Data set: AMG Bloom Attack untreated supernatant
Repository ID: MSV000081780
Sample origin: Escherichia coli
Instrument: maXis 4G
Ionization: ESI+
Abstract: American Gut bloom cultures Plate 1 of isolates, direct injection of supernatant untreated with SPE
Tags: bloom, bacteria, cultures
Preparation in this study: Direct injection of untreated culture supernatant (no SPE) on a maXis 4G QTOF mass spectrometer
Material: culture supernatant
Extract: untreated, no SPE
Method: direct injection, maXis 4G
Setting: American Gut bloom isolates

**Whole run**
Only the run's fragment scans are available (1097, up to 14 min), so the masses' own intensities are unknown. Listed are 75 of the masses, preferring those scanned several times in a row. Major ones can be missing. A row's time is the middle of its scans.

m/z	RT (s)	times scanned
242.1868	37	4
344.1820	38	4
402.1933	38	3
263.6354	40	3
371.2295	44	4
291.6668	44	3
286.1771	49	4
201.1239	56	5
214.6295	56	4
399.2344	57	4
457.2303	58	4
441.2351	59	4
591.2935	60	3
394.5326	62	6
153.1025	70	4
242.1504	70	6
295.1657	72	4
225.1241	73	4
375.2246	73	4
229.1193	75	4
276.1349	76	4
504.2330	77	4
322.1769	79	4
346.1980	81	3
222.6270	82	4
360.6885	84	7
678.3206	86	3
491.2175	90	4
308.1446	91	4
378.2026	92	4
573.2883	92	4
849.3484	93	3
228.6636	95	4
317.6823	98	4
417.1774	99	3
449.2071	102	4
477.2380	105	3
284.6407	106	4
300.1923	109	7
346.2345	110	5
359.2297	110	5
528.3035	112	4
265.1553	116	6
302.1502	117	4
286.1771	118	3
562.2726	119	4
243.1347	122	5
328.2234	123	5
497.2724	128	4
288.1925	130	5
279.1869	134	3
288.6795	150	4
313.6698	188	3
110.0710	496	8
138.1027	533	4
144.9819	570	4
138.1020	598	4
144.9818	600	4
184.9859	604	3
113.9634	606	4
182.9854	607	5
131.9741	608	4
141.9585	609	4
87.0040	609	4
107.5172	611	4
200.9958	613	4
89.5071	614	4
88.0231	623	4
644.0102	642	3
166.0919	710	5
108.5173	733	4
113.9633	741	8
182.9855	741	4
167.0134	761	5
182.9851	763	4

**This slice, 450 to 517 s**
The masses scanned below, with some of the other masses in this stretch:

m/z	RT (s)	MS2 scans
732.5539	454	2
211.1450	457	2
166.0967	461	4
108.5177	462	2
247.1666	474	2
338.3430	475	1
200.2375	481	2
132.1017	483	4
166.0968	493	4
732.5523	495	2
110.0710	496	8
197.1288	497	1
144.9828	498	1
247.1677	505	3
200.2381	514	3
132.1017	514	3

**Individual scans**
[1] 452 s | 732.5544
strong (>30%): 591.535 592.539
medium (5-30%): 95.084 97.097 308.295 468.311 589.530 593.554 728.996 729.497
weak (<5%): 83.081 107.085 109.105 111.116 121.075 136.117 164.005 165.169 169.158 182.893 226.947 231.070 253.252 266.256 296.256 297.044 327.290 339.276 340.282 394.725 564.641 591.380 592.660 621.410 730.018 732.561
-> Level 3: PE 35:1 | C40H78NO8P | [M+H]+.
Peaks:
- m/z 308.295 C20H38NO+
- m/z 589.530 C35H74O4P+
- m/z 591.535 C38H71O4+
- m/z 732.561 C40H79NO8P+ (precursor)

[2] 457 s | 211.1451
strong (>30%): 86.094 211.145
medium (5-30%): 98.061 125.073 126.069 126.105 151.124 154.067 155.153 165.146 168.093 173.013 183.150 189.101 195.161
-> Composition C11H19N2O2+; not identified further. A better scan would help confirm this.

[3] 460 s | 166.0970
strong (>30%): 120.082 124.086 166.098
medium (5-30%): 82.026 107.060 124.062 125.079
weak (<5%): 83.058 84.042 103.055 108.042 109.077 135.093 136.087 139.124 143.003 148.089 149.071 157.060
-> Ion formula probably C8H12N3O+. A better scan would help confirm this.

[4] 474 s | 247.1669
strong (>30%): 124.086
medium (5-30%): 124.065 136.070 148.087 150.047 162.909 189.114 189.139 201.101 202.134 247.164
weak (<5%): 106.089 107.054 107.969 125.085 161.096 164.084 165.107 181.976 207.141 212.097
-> Composition C12H19N6+; not identified further. A better scan would help confirm this.
Peaks:
- m/z 124.086 C6H10N3+
- m/z 148.087 C8H10N3+
- m/z 189.114 C10H13N4+
- m/z 247.164 C12H19N6+ (precursor)

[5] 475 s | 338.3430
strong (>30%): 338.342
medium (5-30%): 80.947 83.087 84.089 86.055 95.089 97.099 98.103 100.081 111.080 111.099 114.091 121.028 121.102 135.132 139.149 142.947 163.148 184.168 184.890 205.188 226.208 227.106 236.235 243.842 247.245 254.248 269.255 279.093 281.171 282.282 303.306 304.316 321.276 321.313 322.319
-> Ion formula probably C22H44NO+.

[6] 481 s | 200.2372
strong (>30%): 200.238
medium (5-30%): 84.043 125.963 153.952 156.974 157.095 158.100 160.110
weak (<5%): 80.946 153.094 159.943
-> Ion formula probably C13H30N+.

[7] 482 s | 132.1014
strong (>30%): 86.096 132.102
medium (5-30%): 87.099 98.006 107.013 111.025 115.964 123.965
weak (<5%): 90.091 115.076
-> [M+H]+ of C6H13NO2; a weak lead is Leucine, CC(C)CC(N)C(=O)O or something close to it. A better scan would help confirm this.
Peaks:
- m/z 86.096 C5H12N+
- m/z 90.091 C4H12NO+
- m/z 132.102 C6H14NO2+ (precursor)

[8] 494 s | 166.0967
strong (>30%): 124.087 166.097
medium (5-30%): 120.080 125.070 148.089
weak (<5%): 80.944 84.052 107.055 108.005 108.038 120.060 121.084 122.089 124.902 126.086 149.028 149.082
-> Ion C8H12N3O+, likely [M+H]+ of C8H11N3O; structure open. A better scan would help confirm this.
Peaks:
- m/z 124.087 C6H10N3+
- m/z 166.097 C8H12N3O+ (precursor)

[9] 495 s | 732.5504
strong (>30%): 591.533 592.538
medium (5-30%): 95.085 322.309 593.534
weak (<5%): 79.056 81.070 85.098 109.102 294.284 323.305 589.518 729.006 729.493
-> Fragments are those of a phosphatidylethanolamine. Mass fits PE 35:1, C40H78NO8P, as [M+H]+.
Peaks:
- m/z 95.085 C7H11+
- m/z 322.309 C21H40NO+
- m/z 591.533 C38H71O4+

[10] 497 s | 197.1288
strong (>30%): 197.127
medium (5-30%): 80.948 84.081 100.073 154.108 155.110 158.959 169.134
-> Ion formula probably C10H17N2O2+.

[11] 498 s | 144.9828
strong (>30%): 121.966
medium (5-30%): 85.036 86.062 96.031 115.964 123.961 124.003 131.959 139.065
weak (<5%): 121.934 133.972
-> Likely inorganic or metal-containing ion.

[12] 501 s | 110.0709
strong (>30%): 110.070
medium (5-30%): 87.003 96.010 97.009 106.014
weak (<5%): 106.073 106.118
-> Composition C5H8N3+; not identified further. A better scan would help confirm this.

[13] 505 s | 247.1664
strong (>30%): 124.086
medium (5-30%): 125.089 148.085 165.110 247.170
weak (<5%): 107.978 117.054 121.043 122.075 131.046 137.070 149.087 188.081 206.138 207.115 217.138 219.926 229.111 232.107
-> Composition C12H19N6+; not identified further. A better scan would help confirm this.
Peaks:
- m/z 124.086 C6H10N3+

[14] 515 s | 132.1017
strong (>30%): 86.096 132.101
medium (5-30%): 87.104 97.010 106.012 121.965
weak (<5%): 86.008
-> [M+H]+ of C6H13NO2; a weak lead is Leucine, CC(C)CC(N)C(=O)O or something close to it. Class: Carboxylic acids and derivatives.
Peaks:
- m/z 86.096 C5H12N+
- m/z 132.101 C6H14NO2+ (precursor)

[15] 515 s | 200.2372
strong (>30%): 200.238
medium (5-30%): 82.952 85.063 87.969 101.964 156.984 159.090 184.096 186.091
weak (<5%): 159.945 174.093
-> Ion formula probably C13H30N+.

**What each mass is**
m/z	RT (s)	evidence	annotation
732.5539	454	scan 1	PE 35:1, C40H78NO8P [M+H]+
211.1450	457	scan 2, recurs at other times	probably C11H19N2O2+ (perhaps background, or a peak's tail)
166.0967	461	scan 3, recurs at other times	tentatively C8H12N3O+ (perhaps background, or a peak's tail)
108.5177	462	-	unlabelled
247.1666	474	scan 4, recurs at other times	probably C12H19N6+ (perhaps background, or a peak's tail)
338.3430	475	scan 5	tentatively C22H44NO+
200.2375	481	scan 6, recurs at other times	tentatively C13H30N+ (perhaps background, or a peak's tail)
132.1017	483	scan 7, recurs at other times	tentatively Leucine or an isomer, C6H13NO2 [M+H]+ (perhaps background, or a peak's tail)
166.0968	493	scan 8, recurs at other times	probably C8H11N3O [M+H]+ (perhaps background, or a peak's tail)
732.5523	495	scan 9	PE 35:1, C40H78NO8P [M+H]+
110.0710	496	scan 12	probably C5H8N3+
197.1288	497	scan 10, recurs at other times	tentatively C10H17N2O2+ (perhaps background, or a peak's tail)
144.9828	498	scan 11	probably an inorganic or metal-containing ion
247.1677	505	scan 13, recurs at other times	probably C12H19N6+ (perhaps background, or a peak's tail)
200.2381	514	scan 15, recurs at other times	tentatively C13H30N+ (perhaps background, or a peak's tail)
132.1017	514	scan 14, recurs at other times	tentatively Leucine or an isomer, C6H13NO2 [M+H]+ (perhaps background, or a peak's tail)